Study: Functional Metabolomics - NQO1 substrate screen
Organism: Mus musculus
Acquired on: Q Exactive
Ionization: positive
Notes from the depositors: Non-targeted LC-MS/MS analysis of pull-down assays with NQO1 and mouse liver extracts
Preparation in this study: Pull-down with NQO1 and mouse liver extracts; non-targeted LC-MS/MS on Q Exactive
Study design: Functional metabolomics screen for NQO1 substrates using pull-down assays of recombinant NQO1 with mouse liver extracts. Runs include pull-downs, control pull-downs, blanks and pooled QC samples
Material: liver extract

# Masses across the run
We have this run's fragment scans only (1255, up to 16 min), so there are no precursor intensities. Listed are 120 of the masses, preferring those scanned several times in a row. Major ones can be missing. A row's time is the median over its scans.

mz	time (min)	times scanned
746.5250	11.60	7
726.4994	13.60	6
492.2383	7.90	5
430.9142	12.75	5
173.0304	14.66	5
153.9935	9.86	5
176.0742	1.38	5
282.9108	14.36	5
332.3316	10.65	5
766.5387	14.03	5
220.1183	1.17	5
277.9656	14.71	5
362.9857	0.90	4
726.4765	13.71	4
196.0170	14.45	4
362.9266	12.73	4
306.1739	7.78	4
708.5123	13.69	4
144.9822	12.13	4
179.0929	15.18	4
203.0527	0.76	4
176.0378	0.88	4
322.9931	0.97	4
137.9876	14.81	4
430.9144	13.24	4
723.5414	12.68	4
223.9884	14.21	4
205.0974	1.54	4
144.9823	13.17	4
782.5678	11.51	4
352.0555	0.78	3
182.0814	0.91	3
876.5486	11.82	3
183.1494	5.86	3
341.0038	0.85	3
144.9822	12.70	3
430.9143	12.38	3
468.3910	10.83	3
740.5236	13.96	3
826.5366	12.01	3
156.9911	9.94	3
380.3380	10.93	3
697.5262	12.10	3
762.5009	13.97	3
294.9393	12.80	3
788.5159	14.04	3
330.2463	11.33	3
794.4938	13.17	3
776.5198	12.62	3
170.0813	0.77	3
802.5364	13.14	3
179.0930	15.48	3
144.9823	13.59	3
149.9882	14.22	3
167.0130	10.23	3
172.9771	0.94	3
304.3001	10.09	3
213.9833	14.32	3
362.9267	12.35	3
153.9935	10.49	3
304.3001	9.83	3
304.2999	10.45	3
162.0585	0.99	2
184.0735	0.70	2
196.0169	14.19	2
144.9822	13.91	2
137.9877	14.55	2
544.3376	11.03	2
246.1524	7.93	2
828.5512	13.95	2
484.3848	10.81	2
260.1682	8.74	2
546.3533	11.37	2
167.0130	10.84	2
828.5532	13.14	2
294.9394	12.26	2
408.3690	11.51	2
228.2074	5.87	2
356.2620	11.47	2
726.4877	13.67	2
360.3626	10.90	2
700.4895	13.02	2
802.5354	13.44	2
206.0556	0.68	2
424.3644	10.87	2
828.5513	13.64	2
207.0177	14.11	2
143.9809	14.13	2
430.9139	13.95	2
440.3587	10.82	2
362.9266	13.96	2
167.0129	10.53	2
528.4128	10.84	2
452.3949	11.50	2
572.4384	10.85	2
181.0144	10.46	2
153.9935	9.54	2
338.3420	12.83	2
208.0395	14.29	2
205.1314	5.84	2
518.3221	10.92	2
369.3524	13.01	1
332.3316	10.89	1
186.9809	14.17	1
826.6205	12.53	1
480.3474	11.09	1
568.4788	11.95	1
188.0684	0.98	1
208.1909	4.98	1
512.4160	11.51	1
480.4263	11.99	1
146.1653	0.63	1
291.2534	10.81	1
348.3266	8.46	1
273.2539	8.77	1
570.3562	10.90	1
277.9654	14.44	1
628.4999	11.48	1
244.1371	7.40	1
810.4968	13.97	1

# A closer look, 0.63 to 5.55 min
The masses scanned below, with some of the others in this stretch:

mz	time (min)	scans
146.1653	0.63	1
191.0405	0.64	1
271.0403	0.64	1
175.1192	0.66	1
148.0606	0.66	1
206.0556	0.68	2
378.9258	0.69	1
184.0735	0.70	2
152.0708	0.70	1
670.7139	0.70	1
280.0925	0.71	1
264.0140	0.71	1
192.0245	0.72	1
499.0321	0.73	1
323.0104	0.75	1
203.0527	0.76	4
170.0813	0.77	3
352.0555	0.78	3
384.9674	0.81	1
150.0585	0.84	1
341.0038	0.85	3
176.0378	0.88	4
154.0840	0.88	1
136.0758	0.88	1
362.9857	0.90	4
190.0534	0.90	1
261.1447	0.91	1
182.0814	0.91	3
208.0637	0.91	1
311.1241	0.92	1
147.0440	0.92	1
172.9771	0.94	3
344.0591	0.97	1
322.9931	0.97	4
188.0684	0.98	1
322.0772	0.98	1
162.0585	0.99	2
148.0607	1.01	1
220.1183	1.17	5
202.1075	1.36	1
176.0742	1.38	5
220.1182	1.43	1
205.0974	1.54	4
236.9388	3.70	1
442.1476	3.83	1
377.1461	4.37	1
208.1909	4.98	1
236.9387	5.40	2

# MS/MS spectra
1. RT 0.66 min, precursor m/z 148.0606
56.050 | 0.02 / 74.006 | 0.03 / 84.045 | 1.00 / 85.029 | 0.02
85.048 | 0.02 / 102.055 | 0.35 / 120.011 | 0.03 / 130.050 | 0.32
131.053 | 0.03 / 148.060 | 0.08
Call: C5H9NO4, seen as [M+H]+. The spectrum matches glutamic acid, C(CC(N)C(=O)O)C(=O)O (MSI level 2).
Peak assignments: m/z 56.050 C3H6N+ (C2H4O4 lost); m/z 84.045 C4H6NO+ (CH2O2 + H2O lost); m/z 85.029 C4H5O2+ (CH5NO2 lost); m/z 102.055 C4H8NO2+ (CH2O2 lost); m/z 130.050 C5H8NO3+ (H2O lost); m/z 148.060 C5H10NO4+ (precursor)

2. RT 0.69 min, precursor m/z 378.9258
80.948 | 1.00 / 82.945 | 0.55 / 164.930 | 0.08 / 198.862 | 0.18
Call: Reads as inorganic or metal-containing ion.

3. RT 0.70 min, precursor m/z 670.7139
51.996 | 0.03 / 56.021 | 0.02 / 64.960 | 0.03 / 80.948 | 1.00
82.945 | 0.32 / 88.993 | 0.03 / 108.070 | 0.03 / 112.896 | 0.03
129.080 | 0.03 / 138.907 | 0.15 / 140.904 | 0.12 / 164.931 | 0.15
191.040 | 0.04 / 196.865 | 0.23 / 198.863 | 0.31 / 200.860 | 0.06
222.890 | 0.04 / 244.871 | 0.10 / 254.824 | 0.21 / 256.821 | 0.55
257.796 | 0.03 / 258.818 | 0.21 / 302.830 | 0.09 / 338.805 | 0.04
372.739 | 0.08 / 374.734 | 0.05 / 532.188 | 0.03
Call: Reads as inorganic or metal-containing ion.

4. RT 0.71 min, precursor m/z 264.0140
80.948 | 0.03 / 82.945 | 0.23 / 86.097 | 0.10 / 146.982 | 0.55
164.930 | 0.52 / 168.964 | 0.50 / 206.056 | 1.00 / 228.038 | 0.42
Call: Losses from the precursor: HCl to 228.038.

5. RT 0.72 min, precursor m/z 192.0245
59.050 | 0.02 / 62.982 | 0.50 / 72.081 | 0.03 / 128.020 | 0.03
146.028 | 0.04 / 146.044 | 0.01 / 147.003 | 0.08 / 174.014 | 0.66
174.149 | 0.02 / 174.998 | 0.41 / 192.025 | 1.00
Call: Comes out with scan 1, and together they fit one molecule, C5H9NO4, as [M+H]+ there and [M+2Na-H]+ here. From this scan alone: Losses from the precursor: NH3 to 174.998, H2O to 174.014, CH3NO to 147.003, C5H7NO3 to 62.982.

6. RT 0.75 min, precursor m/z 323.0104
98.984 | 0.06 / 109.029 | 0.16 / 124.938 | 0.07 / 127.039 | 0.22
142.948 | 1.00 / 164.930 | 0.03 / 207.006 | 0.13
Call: Reads as inorganic or metal-containing ion.

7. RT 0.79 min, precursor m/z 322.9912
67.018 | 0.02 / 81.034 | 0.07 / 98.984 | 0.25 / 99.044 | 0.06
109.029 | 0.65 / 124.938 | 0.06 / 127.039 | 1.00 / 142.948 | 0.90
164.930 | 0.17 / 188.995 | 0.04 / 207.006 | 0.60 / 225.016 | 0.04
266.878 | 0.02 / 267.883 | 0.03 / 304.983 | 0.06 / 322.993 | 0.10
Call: No annotation.

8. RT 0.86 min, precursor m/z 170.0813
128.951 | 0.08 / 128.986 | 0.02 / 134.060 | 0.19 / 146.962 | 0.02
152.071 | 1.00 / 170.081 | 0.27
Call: [M+H]+ of C8H11NO3, probably pyridoxine, Cc1ncc(CO)c(CO)c1O.
Candidates for C8H11NO3 [M+H]+, with the chance of each: pyridoxine, Cc1ncc(CO)c(CO)c1O: 78%; something else: 22%
Peak assignments: m/z 134.060 C8H8NO+ (2 H2O lost); m/z 152.071 C8H10NO2+ (H2O lost); m/z 170.081 C8H12NO3+ (precursor)

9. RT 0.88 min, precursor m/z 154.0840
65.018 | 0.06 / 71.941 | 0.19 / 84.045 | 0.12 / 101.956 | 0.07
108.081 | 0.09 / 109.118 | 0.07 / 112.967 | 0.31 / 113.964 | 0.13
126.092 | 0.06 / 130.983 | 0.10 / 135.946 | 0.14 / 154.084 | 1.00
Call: The ion is C6H13NNaO2+. This ion alone may not settle the call.

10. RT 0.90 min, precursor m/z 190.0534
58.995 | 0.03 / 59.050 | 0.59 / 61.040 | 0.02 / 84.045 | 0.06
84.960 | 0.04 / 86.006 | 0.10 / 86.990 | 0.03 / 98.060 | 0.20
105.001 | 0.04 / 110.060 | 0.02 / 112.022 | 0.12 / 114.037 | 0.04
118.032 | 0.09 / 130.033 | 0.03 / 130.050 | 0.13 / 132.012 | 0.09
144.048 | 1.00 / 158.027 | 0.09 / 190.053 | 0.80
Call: The ion is C7H12NO3S+.
Peak assignments: m/z 59.050 C3H7O+; m/z 84.045 C4H6NO+; m/z 86.006 C3H4NS+; m/z 98.060 C5H8NO+ (C2H4O2S lost); m/z 105.001 C3H5O2S+ (C4H7NO lost); m/z 112.022 C5H6NS+ (C2H6O3 lost); m/z 114.037 C5H8NS+ (C2H4O3 lost); m/z 118.032 C4H8NOS+ (C3H4O2 lost); m/z 130.050 C5H8NO3+ (C2H4S lost); m/z 132.012 C4H6NO2S+ (C3H6O lost); m/z 144.048 C6H10NOS+ (CH2O2 lost); m/z 158.027 C6H8NO2S+ (CH4O lost); m/z 190.053 C7H12NO3S+ (precursor)

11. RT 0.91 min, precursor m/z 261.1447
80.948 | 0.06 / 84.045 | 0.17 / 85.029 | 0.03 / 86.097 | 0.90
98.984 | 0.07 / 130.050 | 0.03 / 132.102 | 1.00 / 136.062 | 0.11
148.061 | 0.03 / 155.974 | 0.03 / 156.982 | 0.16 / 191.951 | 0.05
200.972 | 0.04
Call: Likely formula C11H20N2O5 ([M+H]+, ion C11H21N2O5+).
Candidates for C11H20N2O5 [M+H]+, with the chance of each: gamma-Glutamylleucine, CC(C)CC(NC(=O)CCC(N)C(=O)O)C(=O)O: 19%; gamma-Glu-Ile, CCC(C)C(NC(=O)CCC(N)C(=O)O)C(=O)O: 11%; Glu-Leu, CC(C)CC(NC(=O)C(N)CCC(=O)O)C(=O)O: 9%; something else: 61%
Peak assignments: m/z 84.045 C4H6NO+; m/z 86.097 C5H12N+; m/z 132.102 C6H14NO2+

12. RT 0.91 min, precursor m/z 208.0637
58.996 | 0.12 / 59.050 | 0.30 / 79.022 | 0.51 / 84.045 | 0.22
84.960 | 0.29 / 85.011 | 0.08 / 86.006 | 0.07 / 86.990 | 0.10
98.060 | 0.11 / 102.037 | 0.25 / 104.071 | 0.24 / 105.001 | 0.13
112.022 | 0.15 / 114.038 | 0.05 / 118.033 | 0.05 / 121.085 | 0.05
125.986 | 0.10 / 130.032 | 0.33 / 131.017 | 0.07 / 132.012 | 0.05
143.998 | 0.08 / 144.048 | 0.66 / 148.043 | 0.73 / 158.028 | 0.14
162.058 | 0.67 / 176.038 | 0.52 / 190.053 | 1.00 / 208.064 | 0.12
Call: Likely formula C7H13NO4S ([M+H]+, ion C7H14NO4S+).
Candidates for C7H13NO4S [M+H]+, with the chance of each: COC(C)C(=O)NC(CS)C(=O)O (in silico): 8%; CC(CC(=O)O)NC(CS)C(=O)O (in silico): 4%; something else: 88%
Peak assignments: m/z 58.996 C2H3S+; m/z 59.050 C3H7O+; m/z 79.022 C2H7OS+; m/z 84.045 C4H6NO+; m/z 85.011 C4H5S+; m/z 86.006 C3H4NS+; m/z 86.990 C3H3OS+; m/z 98.060 C5H8NO+; m/z 102.037 C4H8NS+; m/z 104.071 C4H10NO2+; m/z 105.001 C3H5O2S+; m/z 112.022 C5H6NS+; m/z 114.038 C5H8NS+ (C2H6O4 lost); m/z 118.033 C4H8NOS+ (C3H6O3 lost); m/z 125.986 CH4NO4S+ (C6H10 lost); m/z 130.032 C5H8NOS+ (C2H6O3 lost); m/z 131.017 C5H7O2S+ (C2H7NO2 lost); m/z 132.012 C4H6NO2S+ (C3H8O2 lost); m/z 144.048 C6H10NOS+ (CH2O2 + H2O lost); m/z 148.043 C5H10NO2S+ (C2H4O2 lost); m/z 158.028 C6H8NO2S+; m/z 162.058 C6H12NO2S+ (CH2O2 lost); m/z 176.038 C6H10NO3S+ (CH4O lost); m/z 190.053 C7H12NO3S+ (H2O lost); m/z 208.064 C7H14NO4S+ (precursor)

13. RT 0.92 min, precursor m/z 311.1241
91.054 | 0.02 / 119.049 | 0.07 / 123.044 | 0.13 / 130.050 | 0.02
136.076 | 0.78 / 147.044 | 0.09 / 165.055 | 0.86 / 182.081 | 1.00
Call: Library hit: Glutamyltyrosine; C14H18N2O6; [M+H]+; NC(CCC(=O)NC(Cc1ccc(O)cc1)C(=O)O)C(=O)O.
Peak assignments: m/z 91.054 C7H7+ benzyl/tropylium; m/z 119.049 C8H7O+; m/z 123.044 C7H7O2+; m/z 130.050 C5H8NO3+ (piece *C(=O)CCC(N)C(=O)O); m/z 136.076 C8H10NO+ tyrosine immonium; m/z 147.044 C9H7O2+; m/z 165.055 C9H9O3+ (piece *C(Cc1ccc(O)cc1)C(=O)O); m/z 182.081 C9H12NO3+ (piece *NC(Cc1ccc(O)cc1)C(=O)O)

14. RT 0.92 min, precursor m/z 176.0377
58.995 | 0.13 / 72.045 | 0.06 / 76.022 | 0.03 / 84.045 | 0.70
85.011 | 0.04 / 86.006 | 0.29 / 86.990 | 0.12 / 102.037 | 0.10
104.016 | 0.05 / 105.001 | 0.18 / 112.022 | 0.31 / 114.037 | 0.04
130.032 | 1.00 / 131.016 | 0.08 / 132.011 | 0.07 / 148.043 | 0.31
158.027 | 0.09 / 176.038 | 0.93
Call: The ion is C6H10NO3S+.
Peak assignments: m/z 58.995 C2H3S+; m/z 72.045 C3H6NO+; m/z 84.045 C4H6NO+ (C2H4O2S lost); m/z 86.006 C3H4NS+ (C3H6O3 lost); m/z 86.990 C3H3OS+ (C3H7NO2 lost); m/z 102.037 C4H8NS+ (C2H2O3 lost); m/z 104.016 C3H6NOS+ (C3H4O2 lost); m/z 105.001 C3H5O2S+ (C3H5NO lost); m/z 112.022 C5H6NS+ (CH2O2 + H2O lost); m/z 130.032 C5H8NOS+ (CH2O2 lost); m/z 131.016 C5H7O2S+ (CH3NO lost); m/z 132.011 C4H6NO2S+ (C2H4O lost); m/z 148.043 C5H10NO2S+ (CO lost); m/z 158.027 C6H8NO2S+ (H2O lost); m/z 176.038 C6H10NO3S+ (precursor)

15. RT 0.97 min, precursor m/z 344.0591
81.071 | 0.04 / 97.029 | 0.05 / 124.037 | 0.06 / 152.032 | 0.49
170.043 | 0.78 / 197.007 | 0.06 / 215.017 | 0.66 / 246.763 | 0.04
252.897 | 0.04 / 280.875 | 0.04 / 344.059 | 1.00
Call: Likely formula C11H15NO10 ([M+Na]+, ion C11H15NNaO10+).
Candidates for C11H15NO10 [M+Na]+, with the chance of each: O=C(O)CCC(NC(=O)CC(O)(CC(=O)O)C(=O)O)C(=O)O: 16%; O=C(O)CCC(NC(=O)C(O)(CC(=O)O)CC(=O)O)C(=O)O: 5%; NC(CCC(=O)OC(CC(=O)O)(CC(=O)O)C(=O)O)C(=O)O: 5%; NC(CCC(=O)O)C(=O)OC(CC(=O)O)(CC(=O)O)C(=O)O: 4%; something else: 70%
Peak assignments: m/z 81.071 C6H9+; m/z 97.029 C5H5O2+; m/z 124.037 C4H7NNaO2+; m/z 152.032 C5H7NNaO3+; m/z 170.043 C5H9NNaO4+; m/z 197.007 C6H6NaO6+; m/z 215.017 C6H8NaO7+; m/z 344.059 C11H15NNaO10+ (precursor)

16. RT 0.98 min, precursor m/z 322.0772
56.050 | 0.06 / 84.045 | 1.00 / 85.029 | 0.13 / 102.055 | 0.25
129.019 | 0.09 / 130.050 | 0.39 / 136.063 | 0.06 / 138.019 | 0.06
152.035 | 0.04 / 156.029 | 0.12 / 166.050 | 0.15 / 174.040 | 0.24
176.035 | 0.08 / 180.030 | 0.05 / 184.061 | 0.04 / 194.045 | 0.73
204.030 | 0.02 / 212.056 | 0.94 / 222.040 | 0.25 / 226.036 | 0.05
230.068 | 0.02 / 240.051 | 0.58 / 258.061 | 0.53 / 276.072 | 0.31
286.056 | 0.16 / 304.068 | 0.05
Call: Comes out with scan 15, and together they fit one molecule, C11H15NO10, as [M+Na]+ there and [M+H]+ here. The ion is then C11H16NO10+.
Peak assignments: m/z 56.050 C3H6N+; m/z 84.045 C4H6NO+; m/z 85.029 C4H5O2+; m/z 102.055 C4H8NO2+; m/z 129.019 C5H5O4+; m/z 130.050 C5H8NO3+; m/z 138.019 C6H4NO3+; m/z 156.029 C6H6NO4+; m/z 166.050 C8H8NO3+; m/z 174.040 C6H8NO5+; m/z 176.035 C9H6NO3+; m/z 180.030 C8H6NO4+; m/z 184.061 C8H10NO4+; m/z 194.045 C9H8NO4+; m/z 212.056 C9H10NO5+; m/z 222.040 C10H8NO5+; m/z 226.036 C9H8NO6+; m/z 240.051 C10H10NO6+; m/z 258.061 C10H12NO7+ (CH2O2 + H2O lost); m/z 276.072 C10H14NO8+ (CH2O2 lost); m/z 286.056 C11H12NO8+ (2 H2O lost); m/z 304.068 C11H14NO9+ (H2O lost)

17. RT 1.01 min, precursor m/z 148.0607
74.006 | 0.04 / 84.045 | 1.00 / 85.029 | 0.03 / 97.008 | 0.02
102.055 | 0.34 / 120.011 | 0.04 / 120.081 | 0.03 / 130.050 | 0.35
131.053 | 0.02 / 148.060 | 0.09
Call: Putatively glutamic acid (C5H9NO4, [M+H]+): NC(CCC(=O)O)C(=O)O.
Peak assignments: m/z 84.045 C4H6NO+ (CH2O2 + H2O lost); m/z 85.029 C4H5O2+ (CH5NO2 lost); m/z 102.055 C4H8NO2+ (CH2O2 lost); m/z 130.050 C5H8NO3+ (H2O lost); m/z 148.060 C5H10NO4+ (precursor)

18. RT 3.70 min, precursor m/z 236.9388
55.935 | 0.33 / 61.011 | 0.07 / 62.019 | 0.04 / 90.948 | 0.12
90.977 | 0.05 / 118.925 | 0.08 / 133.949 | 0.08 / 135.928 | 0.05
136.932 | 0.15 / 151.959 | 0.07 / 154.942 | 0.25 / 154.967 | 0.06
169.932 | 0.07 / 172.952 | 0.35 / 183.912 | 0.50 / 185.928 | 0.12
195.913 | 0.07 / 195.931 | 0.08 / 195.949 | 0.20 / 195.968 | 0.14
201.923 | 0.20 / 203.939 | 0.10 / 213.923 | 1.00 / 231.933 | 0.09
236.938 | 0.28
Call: Reads as inorganic or metal-containing ion.

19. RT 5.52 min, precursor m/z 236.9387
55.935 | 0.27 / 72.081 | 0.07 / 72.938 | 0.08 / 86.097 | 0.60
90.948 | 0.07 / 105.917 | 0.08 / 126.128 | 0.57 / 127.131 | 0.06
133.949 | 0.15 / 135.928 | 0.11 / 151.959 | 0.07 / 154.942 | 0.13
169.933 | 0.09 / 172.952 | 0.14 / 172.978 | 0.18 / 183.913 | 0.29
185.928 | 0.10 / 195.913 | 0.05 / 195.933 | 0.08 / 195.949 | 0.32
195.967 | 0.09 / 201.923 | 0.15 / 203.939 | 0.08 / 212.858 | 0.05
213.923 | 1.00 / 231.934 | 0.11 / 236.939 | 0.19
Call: Reads as inorganic or metal-containing ion.

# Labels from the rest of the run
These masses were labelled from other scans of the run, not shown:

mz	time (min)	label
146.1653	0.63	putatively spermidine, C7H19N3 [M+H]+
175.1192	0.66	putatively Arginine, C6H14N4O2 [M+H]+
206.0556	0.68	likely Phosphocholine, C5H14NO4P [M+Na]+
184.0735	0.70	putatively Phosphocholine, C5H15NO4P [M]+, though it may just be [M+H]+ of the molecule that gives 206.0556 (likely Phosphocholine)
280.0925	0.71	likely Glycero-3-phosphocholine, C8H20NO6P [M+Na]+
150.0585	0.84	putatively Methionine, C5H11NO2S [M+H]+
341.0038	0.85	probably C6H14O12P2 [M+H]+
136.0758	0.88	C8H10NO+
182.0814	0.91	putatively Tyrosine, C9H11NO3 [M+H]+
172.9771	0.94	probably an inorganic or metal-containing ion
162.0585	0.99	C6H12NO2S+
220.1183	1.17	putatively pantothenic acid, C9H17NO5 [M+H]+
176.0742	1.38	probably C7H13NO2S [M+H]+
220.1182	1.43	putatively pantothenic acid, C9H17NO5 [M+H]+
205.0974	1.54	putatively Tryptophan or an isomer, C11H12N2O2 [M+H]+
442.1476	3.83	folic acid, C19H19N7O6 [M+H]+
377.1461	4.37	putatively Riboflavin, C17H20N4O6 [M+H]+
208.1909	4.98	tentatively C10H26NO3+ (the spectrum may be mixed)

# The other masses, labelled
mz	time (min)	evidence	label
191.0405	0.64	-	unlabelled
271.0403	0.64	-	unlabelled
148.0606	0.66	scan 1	putatively glutamic acid, C5H9NO4 [M+H]+
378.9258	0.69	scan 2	probably an inorganic or metal-containing ion
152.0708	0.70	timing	probably [M+H-H2O]+ of the molecule that gives 170.0813 (likely pyridoxine)
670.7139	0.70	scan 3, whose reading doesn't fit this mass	unlabelled
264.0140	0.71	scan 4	unlabelled
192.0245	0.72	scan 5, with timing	probably [M+2Na-H]+ of the molecule that gives 148.0606 (putatively glutamic acid)
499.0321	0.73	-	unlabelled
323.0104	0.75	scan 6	probably an inorganic or metal-containing ion
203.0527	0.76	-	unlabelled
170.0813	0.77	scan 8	likely pyridoxine, C8H11NO3 [M+H]+
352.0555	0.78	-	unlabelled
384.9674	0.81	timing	probably [M+2Na-H]+ of the molecule that gives 341.0038 (C6H14O12P2)
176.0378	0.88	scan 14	C6H10NO3S+
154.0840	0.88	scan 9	probably C6H13NNaO2+
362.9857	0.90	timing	probably [M+Na]+ of the molecule that gives 341.0038 (C6H14O12P2)
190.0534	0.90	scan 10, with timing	probably [M+H-H2O]+ of the molecule that gives 208.0637 (C7H13NO4S)
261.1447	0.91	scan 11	probably C11H20N2O5 [M+H]+
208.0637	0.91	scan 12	probably C7H13NO4S [M+H]+
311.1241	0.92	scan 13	putatively Glutamyltyrosine, C14H18N2O6 [M+H]+
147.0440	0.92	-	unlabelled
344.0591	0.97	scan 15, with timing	probably [M+Na]+ of the molecule that gives 322.0772 (C11H15NO10)
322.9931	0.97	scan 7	unlabelled
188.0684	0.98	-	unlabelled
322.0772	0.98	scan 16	probably C11H15NO10 [M+H]+
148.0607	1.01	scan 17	putatively glutamic acid, C5H9NO4 [M+H]+
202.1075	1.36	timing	probably [M+H-H2O]+ of the molecule that gives 220.1182 (putatively pantothenic acid)
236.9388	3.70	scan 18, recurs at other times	probably an inorganic or metal-containing ion (perhaps background, or a peak's tail)
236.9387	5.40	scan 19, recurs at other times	probably an inorganic or metal-containing ion (perhaps background, or a peak's tail)

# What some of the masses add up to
- At 0.66 min, 2 masses probably come from one molecule, putatively glutamic acid (C5H9NO4): 148.0606 [M+H]+ and 192.0245 [M+2Na-H]+.
- At 0.77 min, 2 masses probably come from one molecule, likely pyridoxine (C8H11NO3): 170.0813 [M+H]+ and 152.0708 [M+H-H2O]+.
- At 0.85 min, 3 masses probably come from one molecule, C6H14O12P2: 341.0038 [M+H]+, 362.9857 [M+Na]+ and 384.9674 [M+2Na-H]+.
- At 0.91 min, 2 masses probably come from one molecule, C7H13NO4S: 208.0637 [M+H]+ and 190.0534 [M+H-H2O]+.
- At 0.98 min, 2 masses probably come from one molecule, C11H15NO10: 322.0772 [M+H]+ and 344.0591 [M+Na]+.
- At 1.43 min, 2 masses probably come from one molecule, putatively pantothenic acid (C9H17NO5): 220.1182 [M+H]+ and 202.1075 [M+H-H2O]+.